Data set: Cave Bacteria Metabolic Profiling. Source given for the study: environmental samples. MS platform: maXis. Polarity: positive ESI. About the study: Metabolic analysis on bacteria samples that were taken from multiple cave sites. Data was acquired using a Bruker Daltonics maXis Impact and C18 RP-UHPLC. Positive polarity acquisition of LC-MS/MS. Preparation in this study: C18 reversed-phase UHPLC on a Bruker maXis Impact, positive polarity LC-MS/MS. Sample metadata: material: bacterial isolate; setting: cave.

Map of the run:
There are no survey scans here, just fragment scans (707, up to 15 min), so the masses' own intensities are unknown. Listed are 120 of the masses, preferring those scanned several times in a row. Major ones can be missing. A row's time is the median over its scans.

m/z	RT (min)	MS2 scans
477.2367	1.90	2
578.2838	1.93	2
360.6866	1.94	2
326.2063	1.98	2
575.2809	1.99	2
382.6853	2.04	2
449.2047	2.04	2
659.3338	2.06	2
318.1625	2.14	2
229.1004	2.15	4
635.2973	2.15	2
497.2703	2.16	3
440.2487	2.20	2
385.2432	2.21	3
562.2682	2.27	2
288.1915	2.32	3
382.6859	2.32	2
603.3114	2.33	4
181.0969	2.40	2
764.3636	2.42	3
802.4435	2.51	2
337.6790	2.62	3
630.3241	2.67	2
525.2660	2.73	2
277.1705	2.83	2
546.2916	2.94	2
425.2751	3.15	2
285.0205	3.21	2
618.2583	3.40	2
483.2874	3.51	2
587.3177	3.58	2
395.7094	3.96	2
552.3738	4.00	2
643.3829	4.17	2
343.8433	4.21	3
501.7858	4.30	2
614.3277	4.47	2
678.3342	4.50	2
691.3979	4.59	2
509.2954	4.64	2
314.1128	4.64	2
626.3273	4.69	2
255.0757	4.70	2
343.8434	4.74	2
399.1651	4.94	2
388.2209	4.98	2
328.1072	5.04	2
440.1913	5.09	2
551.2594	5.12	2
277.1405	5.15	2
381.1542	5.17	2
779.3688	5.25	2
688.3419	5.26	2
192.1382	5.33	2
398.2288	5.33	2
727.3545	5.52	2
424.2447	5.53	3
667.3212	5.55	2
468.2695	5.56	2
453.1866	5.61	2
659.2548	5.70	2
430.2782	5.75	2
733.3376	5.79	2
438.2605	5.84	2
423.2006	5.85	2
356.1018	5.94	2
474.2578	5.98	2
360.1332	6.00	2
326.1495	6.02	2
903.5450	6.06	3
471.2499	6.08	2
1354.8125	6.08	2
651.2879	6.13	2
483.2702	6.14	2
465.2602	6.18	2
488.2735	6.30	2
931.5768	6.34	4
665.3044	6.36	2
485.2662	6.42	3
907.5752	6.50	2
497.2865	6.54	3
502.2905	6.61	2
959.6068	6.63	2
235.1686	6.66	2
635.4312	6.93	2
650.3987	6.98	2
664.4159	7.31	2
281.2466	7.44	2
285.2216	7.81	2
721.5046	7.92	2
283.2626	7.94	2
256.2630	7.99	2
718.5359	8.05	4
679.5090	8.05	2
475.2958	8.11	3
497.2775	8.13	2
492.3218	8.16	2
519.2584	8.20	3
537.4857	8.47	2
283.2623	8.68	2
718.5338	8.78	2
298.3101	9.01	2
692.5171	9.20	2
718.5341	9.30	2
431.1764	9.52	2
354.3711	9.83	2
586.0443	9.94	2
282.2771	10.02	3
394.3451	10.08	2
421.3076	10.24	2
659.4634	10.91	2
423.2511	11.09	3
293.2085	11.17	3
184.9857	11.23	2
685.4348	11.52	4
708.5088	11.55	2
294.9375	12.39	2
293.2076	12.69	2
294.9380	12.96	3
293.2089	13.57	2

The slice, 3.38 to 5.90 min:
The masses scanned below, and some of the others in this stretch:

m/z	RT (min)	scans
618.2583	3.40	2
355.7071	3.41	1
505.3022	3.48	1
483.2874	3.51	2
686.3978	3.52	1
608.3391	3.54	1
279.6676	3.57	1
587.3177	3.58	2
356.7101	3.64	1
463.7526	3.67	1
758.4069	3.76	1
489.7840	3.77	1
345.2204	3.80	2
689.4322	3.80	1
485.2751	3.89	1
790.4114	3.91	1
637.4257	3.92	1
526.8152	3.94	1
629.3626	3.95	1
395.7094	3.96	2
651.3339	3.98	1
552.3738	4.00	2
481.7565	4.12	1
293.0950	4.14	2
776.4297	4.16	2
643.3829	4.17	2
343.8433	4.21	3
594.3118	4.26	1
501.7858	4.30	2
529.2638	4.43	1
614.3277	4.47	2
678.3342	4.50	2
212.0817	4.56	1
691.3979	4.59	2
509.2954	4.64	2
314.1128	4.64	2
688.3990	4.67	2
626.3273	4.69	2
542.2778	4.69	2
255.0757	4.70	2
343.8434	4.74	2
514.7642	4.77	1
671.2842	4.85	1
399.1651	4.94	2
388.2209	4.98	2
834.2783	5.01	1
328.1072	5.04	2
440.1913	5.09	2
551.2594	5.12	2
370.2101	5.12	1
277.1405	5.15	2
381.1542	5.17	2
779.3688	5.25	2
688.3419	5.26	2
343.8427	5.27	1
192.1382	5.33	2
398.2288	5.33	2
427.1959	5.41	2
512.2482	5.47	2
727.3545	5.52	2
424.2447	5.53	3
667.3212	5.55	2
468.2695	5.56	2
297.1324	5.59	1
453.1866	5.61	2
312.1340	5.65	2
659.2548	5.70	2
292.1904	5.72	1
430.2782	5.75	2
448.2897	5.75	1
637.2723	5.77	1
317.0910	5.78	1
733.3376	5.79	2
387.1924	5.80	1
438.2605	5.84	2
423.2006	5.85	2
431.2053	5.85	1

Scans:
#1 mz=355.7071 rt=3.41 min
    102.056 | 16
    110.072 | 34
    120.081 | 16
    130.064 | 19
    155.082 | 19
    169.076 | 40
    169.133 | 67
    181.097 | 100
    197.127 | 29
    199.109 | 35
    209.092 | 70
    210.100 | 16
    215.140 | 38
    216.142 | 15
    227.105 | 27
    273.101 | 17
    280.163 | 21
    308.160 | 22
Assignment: Fragments with one fitting formula: 102.056 C4H8NO2+. No formula scored well. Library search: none.

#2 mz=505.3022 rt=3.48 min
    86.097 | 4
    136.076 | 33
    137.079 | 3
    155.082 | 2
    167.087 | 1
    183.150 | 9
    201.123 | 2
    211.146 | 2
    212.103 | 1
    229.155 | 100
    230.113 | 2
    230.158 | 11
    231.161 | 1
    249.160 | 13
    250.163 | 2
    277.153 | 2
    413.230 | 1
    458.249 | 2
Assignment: Tentatively CCC(C)C(NC(=O)C1CCCN1C(=O)C(NC(=O)C(N)Cc1ccc(O)cc1)C(C)CC)C(=O)O or a related isomer (C26H40N4O6, [M+H]+).
Peaks:
  136.076 = C8H10NO+
  183.150 = C10H19N2O+
  229.155 = C11H21N2O3+
  249.160 = C14H21N2O2+
Chance of each structure for C26H40N4O6 [M+H]+:
  CCC(C)C(NC(=O)C1CCCN1C(=O)C(NC(=O)C(N)Cc1ccc(O)cc1)C(C)CC)C(=O)O 38%
  CCC(C)C(NC(=O)C1CCCN1C(=O)C(CC(C)C)NC(=O)C(N)Cc1ccc(O)cc1)C(=O)O (in silico) 3%
  CCC(C)C(NC(=O)C(N)Cc1ccc(O)cc1)C(=O)N1CCCC1C(=O)NC(CC(C)C)C(=O)O (in silico) 3%
  none of these 56%

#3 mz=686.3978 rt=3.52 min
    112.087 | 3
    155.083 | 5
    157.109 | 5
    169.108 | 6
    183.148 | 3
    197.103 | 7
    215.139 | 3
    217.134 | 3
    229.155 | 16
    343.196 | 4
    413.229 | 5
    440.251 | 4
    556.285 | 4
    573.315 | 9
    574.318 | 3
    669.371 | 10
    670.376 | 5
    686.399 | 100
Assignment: Tentatively CCC(C)C(NC(=O)C1CCCN1C(=O)C(Cc1ccccc1)NC(=O)C1CCCN1C(=O)CNC(=O)C(N)CCCNC(=N)N)C(=O)O or a related isomer (C33H51N9O7, [M+H]+).
Peaks:
  112.087 = C5H10N3+
  155.083 = C7H11N2O2+
  157.109 = C6H13N4O+
  169.108 = C7H13N4O+
  183.148 = C10H19N2O+
  217.134 = C13H17N2O+
  229.155 = C11H21N2O3+
  556.285 = C27H38N7O6+ (loss of C6H14N2O)
  669.371 = C33H49N8O7+ (loss of NH3)
  686.399 = C33H52N9O7+ precursor

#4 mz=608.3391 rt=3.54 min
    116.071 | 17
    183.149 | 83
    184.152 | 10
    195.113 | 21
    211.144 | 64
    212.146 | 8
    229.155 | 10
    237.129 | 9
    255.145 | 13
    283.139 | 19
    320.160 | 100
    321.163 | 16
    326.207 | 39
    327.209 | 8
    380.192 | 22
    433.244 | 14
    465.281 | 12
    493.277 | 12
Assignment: Likely formula C28H45N7O8 ([M+H]+, ion C28H46N7O8+).
Peaks:
  116.071 = C5H10NO2+
  183.149 = C10H19N2O+
  195.113 = C10H15N2O2+
  211.144 = C11H19N2O2+
  229.155 = C11H21N2O3+

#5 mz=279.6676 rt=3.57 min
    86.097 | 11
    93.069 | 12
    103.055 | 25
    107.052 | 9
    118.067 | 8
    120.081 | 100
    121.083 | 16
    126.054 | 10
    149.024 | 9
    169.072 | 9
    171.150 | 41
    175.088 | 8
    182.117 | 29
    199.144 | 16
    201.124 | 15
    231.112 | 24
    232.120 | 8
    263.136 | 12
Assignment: No formula scored well. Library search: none.

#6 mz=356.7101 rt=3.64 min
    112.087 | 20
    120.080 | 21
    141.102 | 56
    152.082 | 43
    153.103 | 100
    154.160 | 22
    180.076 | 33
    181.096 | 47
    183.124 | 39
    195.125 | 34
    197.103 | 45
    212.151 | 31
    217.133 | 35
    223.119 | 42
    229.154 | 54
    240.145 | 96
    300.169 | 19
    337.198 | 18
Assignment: Fragments with one fitting formula: 154.160 C10H20N+. No formula scored well. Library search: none.

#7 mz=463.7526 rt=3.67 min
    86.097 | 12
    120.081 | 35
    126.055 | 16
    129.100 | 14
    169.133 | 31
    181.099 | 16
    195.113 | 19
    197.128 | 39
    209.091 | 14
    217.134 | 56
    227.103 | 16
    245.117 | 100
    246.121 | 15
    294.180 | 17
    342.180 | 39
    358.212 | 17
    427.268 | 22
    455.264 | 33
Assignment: Fragments with one fitting formula: 86.097 C5H12N+. No formula scored well. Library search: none.

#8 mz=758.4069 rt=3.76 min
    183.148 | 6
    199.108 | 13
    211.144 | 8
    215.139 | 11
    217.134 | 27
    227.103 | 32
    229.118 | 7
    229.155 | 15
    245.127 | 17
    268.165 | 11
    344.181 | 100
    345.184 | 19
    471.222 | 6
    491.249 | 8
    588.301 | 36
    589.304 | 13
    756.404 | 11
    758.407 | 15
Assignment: Likely formula C37H55N7O10 ([M+H]+, ion C37H56N7O10+).
Peaks:
  199.108 = C9H15N2O3+
  211.144 = C11H19N2O2+
  215.139 = C10H19N2O3+
  217.134 = C13H17N2O+
  229.155 = C11H21N2O3+
  268.165 = C13H22N3O3+
Chance of each structure for C37H55N7O10 [M+H]+:
  CC(NC(=O)C(N)C(C)C)C(=O)N1CCCC1C(=O)NC(Cc1ccccc1)C(=O)N1CCCC1C(=O)NC(CCC(=O)O)C(=O)NC(C(=O)O)C(C)C (in silico) 22%
  none of these 78%

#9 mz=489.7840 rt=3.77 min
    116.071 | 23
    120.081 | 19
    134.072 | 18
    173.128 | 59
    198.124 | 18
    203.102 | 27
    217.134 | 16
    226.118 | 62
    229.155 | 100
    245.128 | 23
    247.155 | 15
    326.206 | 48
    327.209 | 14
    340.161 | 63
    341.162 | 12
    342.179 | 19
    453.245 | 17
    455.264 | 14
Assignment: Fragments with one fitting formula: 116.071 C5H10NO2+. No formula scored well. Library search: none.

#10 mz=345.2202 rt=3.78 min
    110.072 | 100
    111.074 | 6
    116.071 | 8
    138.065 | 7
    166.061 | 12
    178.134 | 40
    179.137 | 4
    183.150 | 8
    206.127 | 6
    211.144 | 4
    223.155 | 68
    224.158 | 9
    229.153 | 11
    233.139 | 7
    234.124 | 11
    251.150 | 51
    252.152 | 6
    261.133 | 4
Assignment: Probably not a sample metabolite as such: magnesium adduct ion, MgC13H34N2O5Na+.

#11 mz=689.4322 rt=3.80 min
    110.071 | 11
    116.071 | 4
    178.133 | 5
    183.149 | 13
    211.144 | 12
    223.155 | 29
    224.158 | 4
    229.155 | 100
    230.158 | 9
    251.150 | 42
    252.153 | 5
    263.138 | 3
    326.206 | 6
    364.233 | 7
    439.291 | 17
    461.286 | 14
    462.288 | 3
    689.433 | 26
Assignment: Tentatively CC(C)CC(NC(=O)C1CCCN1C(=O)C(CC(C)C)NC(=O)C1CCCN1C(=O)C(CC(C)C)NC(=O)C(N)Cc1cnc[nH]1)C(=O)O or a related isomer (C34H56N8O7, [M+H]+).
Peaks:
  110.071 = C5H8N3+
  178.133 = C10H16N3+
  183.149 = C10H19N2O+
  229.155 = C11H21N2O3+
  689.433 = C34H57N8O7+ precursor
Chance of each structure for C34H56N8O7 [M+H]+:
  CC(C)CC(NC(=O)C1CCCN1C(=O)C(CC(C)C)NC(=O)C1CCCN1C(=O)C(CC(C)C)NC(=O)C(N)Cc1cnc[nH]1)C(=O)O 31%
  CC(C)CC(N)C(=O)NC(Cc1cnc[nH]1)C(=O)NC(CC(C)C)C(=O)N1CCCC1C(=O)NC(CC(C)C)C(=O)N1CCCC1C(=O)O 4%
  none of these 65%

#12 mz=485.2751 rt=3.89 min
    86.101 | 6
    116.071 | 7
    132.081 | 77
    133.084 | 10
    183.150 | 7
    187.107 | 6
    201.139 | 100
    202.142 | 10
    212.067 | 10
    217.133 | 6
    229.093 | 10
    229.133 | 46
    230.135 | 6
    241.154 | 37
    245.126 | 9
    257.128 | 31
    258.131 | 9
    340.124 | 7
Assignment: Ion formula probably C26H37N4O5+.
Peaks:
  116.071 = C5H10NO2+
  132.081 = C9H10N+
  183.150 = C10H19N2O+
  187.107 = C8H15N2O3+
  201.139 = C13H17N2+
  212.067 = C8H10N3O4+
  217.133 = C13H17N2O+
  229.093 = C8H13N4O4+
  229.133 = C14H17N2O+
  241.154 = C12H21N2O3+
  257.128 = C15H17N2O2+

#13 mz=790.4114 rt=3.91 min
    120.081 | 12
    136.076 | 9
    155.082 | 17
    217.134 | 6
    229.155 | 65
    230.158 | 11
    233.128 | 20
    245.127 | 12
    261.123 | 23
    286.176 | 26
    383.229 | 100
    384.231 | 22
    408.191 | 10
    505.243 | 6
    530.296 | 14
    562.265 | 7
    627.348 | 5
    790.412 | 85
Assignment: Likely CCC(C)C(NC(=O)C1CCCN1C(=O)CNC(=O)C1CCCN1C(=O)C(Cc1ccccc1)NC(=O)C1CCCN1C(=O)C(N)Cc1ccc(O)cc1)C(=O)O or a close isomer (C41H55N7O9, [M+H]+).
Peaks:
  120.081 = C8H10N+
  136.076 = C8H10NO+
  155.082 = C7H11N2O2+
  217.134 = C13H17N2O+
  229.155 = C11H21N2O3+
  233.128 = C13H17N2O2+
  261.123 = C14H17N2O3+
  790.412 = C41H56N7O9+ precursor

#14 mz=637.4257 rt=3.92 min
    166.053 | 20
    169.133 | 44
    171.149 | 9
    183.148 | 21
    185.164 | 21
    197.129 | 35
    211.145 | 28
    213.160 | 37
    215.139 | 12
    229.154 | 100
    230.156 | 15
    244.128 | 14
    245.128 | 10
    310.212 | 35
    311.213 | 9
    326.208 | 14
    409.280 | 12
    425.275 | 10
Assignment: Likely formula C32H56N6O7 ([M+H]+, ion C32H57N6O7+).
Peaks:
  169.133 = C9H17N2O+
  171.149 = C9H19N2O+
  183.148 = C10H19N2O+
  185.164 = C10H21N2O+
  197.129 = C10H17N2O2+
  211.145 = C11H19N2O2+
  213.160 = C11H21N2O2+
  215.139 = C10H19N2O3+
  229.154 = C11H21N2O3+
  245.128 = C14H17N2O2+
  326.208 = C16H28N3O4+

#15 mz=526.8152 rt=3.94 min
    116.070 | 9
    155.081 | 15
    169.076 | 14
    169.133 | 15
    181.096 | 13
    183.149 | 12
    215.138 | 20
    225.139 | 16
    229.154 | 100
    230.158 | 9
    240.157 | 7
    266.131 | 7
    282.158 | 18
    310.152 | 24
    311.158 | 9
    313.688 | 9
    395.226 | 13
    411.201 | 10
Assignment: Fragments with one fitting formula: 116.070 C5H10NO2+. No formula scored well. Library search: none.

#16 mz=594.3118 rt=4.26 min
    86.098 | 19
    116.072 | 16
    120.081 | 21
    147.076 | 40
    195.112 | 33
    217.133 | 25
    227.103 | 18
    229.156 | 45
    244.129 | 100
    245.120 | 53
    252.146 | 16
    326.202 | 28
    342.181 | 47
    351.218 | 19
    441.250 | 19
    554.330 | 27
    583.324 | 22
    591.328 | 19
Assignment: Fragments with one fitting formula: 116.072 C5H10NO2+, 86.098 C5H12N+. Often a marker: 86.098 (leucine or isoleucine immonium); isomers are possible. No formula scored well. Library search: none.

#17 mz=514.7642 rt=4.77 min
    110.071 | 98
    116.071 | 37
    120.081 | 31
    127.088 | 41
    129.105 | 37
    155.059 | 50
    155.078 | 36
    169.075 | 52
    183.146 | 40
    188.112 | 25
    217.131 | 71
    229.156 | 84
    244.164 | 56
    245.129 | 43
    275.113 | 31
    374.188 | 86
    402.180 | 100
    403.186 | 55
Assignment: Fragments with one fitting formula: 116.071 C5H10NO2+. No formula scored well. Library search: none.

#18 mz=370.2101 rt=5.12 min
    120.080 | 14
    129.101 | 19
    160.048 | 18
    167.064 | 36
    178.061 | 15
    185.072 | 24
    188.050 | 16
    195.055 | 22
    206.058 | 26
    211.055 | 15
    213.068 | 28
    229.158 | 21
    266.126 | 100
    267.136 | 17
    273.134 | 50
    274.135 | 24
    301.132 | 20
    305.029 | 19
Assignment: No formula scored well. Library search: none.

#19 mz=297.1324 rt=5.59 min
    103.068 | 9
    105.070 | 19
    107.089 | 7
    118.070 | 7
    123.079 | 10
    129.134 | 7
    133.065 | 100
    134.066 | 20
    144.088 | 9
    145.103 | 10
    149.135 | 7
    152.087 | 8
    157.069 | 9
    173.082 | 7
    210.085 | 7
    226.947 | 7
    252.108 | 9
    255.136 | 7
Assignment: Ion formula probably C15H21O6+.
Peaks:
  105.070 = C8H9+ (loss of C7H12O6)
  123.079 = C8H11O+ (loss of C7H10O5)
  133.065 = C9H9O+ (loss of C6H12O5)
  173.082 = C8H13O4+ (loss of C7H8O2)

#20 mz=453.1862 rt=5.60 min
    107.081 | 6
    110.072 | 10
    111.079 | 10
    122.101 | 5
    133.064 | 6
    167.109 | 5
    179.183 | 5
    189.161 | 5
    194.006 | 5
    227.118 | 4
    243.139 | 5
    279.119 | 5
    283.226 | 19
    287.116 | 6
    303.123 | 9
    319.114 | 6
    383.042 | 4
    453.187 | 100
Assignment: No formula scored well. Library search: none.

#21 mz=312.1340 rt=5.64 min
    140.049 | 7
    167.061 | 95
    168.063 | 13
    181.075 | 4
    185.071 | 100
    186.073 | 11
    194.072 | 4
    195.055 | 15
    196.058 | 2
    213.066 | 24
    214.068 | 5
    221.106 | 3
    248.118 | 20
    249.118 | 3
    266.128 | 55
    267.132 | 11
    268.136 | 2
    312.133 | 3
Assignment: Tentatively CC(C)C(NC(=O)c1cc2c(cn1)[nH]c1ccccc12)C(=O)O (C17H17N3O3, [M+H]+).
Peaks:
  140.049 = C10H6N+ (loss of C7H12N2O3)
  167.061 = C11H7N2+ (loss of C6H11NO3)
  181.075 = C12H9N2+ (loss of C5H9NO3)
  185.071 = C11H9N2O+ (loss of C6H9NO2)
  194.072 = C12H8N3+ (loss of C5H10O3)
  195.055 = C12H7N2O+ (loss of C5H11NO2)
  213.066 = C12H9N2O2+ (loss of C5H9NO)
  248.118 = C16H14N3+ (loss of CH2O2 + H2O)
  266.128 = C16H16N3O+ (loss of CH2O2)
  312.133 = C17H18N3O3+ precursor
Chance of each structure for C17H17N3O3 [M+H]+:
  CC(C)C(NC(=O)c1cc2c(cn1)[nH]c1ccccc12)C(=O)O 58%
  CC(C)C(NC(=O)c1nccc2c1[nH]c1ccccc12)C(=O)O (in silico) 5%
  none of these 37%

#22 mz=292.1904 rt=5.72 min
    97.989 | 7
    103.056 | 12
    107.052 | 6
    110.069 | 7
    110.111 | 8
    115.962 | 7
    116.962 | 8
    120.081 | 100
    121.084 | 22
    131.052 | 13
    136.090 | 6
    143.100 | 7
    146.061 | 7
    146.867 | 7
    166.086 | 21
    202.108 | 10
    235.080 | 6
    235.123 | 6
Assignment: Tentatively Phe-C8:0, CCCCCCCC(=O)NC(Cc1ccccc1)C(=O)O or a related isomer (C17H25NO3, [M+H]+). Likely class: Carboxylic acids and derivatives.
Peaks:
  97.989 = C3NO3+ (loss of C14H26)
  103.056 = C8H7+ (loss of C9H19NO3)
  120.081 = C8H10N+ (loss of C9H16O3)
  146.061 = C9H8NO+ (loss of C8H18O2)
  166.086 = C9H12NO2+ (loss of C8H14O)
Chance of each structure for C17H25NO3 [M+H]+:
  Phe-C8:0, CCCCCCCC(=O)NC(Cc1ccccc1)C(=O)O 41%
  2-[(3-ethyl-4-methylpentanoyl)amino]-3-phenylpropanoic acid, CCC(CC(=O)NC(Cc1ccccc1)C(=O)O)C(C)C 3%
  none of these 56%

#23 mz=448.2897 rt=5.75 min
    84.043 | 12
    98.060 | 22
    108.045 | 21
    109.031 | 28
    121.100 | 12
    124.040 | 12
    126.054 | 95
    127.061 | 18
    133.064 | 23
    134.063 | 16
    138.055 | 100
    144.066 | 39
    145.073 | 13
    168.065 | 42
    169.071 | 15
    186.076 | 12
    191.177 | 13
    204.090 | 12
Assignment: Ion formula probably C22H42NO8+.
Peaks:
  98.060 = C5H8NO+
  108.045 = C6H6NO+
  121.100 = C9H13+
  124.040 = C6H6NO2+
  126.054 = C6H8NO2+
  133.064 = C9H9O+
  138.055 = C7H8NO2+
  144.066 = C6H10NO3+
  168.065 = C8H10NO3+
  186.076 = C8H12NO4+
Chance of each structure for C22H41NO8 [M+H]+:
  CC(=O)NC1C(O)OC(CO)C(O)C1OC(=O)CCCCCCCCCCCCCO 9%
  CCCCCCCCCCCC(O)CC(=O)OC1C(O)C(CO)OC(O)C1NC(C)=O 7%
  CCCCCCCCCCCC(O)CC(=O)NC1C(CC(=O)O)OC(CO)C(O)C1O 3%
  CCCCCCCCCCCC(O)CC(=O)OC1OC(CO)C(O)C(O)C1NC(C)=O 3%
  none of these 78%

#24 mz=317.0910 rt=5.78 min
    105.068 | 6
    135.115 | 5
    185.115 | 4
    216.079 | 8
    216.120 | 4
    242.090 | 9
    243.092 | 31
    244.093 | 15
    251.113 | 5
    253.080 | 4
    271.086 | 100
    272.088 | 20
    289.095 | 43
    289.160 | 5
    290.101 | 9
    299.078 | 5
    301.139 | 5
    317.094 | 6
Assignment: Ion formula probably C17H14N2NaO3+. Another ion of the same compound would help confirm this.
Peaks:
  271.086 = C16H12N2NaO+ (loss of CH2O2)
  289.095 = C16H14N2NaO2+ (loss of CO)
  299.078 = C17H12N2NaO2+ (loss of H2O)

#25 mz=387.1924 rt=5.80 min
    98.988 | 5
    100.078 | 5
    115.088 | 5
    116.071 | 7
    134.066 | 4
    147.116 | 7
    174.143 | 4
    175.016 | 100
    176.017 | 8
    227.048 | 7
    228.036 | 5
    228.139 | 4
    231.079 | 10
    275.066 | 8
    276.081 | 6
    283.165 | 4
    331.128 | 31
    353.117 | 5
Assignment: Ion formula probably C19H32O6P+.
Peaks:
  147.116 = C11H15+
  227.048 = C10H12O4P+ (loss of C9H20O2)
  231.079 = C10H16O4P+ (loss of C9H16O2)
  275.066 = C11H16O6P+ (loss of C8H16)
  283.165 = C12H28O5P+ (loss of C7H4O)
  331.128 = C15H24O6P+ (loss of C4H8)
Chance of each structure for C19H31O6P [M+H]+:
  CC(C)(C)c1ccc(OP2(=O)OCC(CO)(CO)CO2)c(C(C)(C)C)c1 (in silico) 18%
  none of these 82%

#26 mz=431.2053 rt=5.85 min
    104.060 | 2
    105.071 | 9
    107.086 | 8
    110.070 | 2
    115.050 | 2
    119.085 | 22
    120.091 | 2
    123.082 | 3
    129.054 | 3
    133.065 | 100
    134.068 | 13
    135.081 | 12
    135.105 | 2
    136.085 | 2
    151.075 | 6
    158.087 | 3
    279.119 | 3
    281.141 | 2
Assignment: Ion formula probably C24H31O7+. A better scan would help confirm this.
Peaks:
  105.071 = C8H9+
  107.086 = C8H11+
  119.085 = C9H11+
  133.065 = C9H9O+
  135.081 = C9H11O+
  151.075 = C9H11O2+

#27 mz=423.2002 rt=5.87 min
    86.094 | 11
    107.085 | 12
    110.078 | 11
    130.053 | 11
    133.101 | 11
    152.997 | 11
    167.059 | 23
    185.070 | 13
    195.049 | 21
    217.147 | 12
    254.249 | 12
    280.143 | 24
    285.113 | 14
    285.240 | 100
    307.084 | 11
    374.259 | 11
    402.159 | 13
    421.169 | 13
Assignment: The ion is C23H27N4O4+. A better scan would help confirm this. Much of the strong signal is not assigned to this ion.

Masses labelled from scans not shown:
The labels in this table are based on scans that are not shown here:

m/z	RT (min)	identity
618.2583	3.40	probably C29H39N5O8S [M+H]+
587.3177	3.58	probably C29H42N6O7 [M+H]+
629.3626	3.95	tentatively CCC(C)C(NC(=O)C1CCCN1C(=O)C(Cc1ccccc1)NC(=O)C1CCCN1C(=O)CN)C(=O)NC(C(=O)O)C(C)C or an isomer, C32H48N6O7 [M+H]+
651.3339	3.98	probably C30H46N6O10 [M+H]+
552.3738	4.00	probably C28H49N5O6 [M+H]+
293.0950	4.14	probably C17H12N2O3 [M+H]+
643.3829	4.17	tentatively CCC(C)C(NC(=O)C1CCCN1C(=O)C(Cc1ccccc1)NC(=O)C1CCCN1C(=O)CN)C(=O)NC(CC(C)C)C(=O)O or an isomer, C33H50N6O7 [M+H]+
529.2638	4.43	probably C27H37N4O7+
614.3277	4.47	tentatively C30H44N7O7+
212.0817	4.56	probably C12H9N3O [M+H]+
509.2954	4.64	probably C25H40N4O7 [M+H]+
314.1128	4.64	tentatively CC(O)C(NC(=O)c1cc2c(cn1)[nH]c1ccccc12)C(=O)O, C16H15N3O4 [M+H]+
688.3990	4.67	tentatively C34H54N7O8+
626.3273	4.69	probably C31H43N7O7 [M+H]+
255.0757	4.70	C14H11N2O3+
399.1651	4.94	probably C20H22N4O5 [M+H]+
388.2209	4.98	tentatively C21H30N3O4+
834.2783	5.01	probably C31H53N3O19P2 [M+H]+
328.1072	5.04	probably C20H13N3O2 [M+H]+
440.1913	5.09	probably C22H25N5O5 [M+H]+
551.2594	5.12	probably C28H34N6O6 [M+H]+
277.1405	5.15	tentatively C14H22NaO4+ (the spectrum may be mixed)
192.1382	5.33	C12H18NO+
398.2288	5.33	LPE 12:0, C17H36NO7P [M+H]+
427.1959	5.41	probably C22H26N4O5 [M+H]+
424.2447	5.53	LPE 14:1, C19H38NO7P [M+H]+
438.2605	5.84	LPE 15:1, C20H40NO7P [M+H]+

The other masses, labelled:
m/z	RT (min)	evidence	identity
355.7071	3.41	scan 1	unassigned
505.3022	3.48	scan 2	tentatively CCC(C)C(NC(=O)C1CCCN1C(=O)C(NC(=O)C(N)Cc1ccc(O)cc1)C(C)CC)C(=O)O or an isomer, C26H40N4O6 [M+H]+
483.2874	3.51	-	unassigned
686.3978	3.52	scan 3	tentatively CCC(C)C(NC(=O)C1CCCN1C(=O)C(Cc1ccccc1)NC(=O)C1CCCN1C(=O)CNC(=O)C(N)CCCNC(=N)N)C(=O)O or an isomer, C33H51N9O7 [M+H]+
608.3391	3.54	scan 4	probably C28H45N7O8 [M+H]+
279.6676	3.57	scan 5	unassigned
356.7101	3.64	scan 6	unassigned
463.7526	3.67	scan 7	unassigned
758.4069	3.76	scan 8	probably C37H55N7O10 [M+H]+
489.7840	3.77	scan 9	unassigned
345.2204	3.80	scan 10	probably a magnesium adduct ion
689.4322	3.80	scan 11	tentatively CC(C)CC(NC(=O)C1CCCN1C(=O)C(CC(C)C)NC(=O)C1CCCN1C(=O)C(CC(C)C)NC(=O)C(N)Cc1cnc[nH]1)C(=O)O or an isomer, C34H56N8O7 [M+H]+
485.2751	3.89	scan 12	tentatively C26H37N4O5+
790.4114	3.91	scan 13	likely CCC(C)C(NC(=O)C1CCCN1C(=O)CNC(=O)C1CCCN1C(=O)C(Cc1ccccc1)NC(=O)C1CCCN1C(=O)C(N)Cc1ccc(O)cc1)C(=O)O or an isomer, C41H55N7O9 [M+H]+
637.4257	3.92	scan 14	probably C32H56N6O7 [M+H]+
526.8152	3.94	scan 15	unassigned
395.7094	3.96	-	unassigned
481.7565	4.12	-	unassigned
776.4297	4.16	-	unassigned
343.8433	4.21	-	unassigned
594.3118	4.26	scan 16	unassigned
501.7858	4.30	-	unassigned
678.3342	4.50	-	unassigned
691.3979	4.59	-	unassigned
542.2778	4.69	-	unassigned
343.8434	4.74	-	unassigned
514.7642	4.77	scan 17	unassigned
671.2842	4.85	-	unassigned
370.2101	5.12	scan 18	unassigned
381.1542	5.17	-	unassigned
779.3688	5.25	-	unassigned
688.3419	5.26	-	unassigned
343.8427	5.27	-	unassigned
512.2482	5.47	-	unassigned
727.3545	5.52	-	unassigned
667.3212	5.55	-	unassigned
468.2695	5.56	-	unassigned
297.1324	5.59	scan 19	tentatively C15H21O6+
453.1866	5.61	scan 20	unassigned
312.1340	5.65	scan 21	tentatively CC(C)C(NC(=O)c1cc2c(cn1)[nH]c1ccccc12)C(=O)O, C17H17N3O3 [M+H]+
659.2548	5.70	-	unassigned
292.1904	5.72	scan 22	tentatively Phe-C8:0 or an isomer, C17H25NO3 [M+H]+
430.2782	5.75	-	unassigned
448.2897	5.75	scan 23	tentatively C22H42NO8+
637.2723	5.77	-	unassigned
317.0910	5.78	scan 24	tentatively C17H14N2NaO3+
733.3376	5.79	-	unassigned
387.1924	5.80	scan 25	tentatively C19H32O6P+
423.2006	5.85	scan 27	probably C23H27N4O4+ (the spectrum may be mixed)
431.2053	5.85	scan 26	tentatively C24H31O7+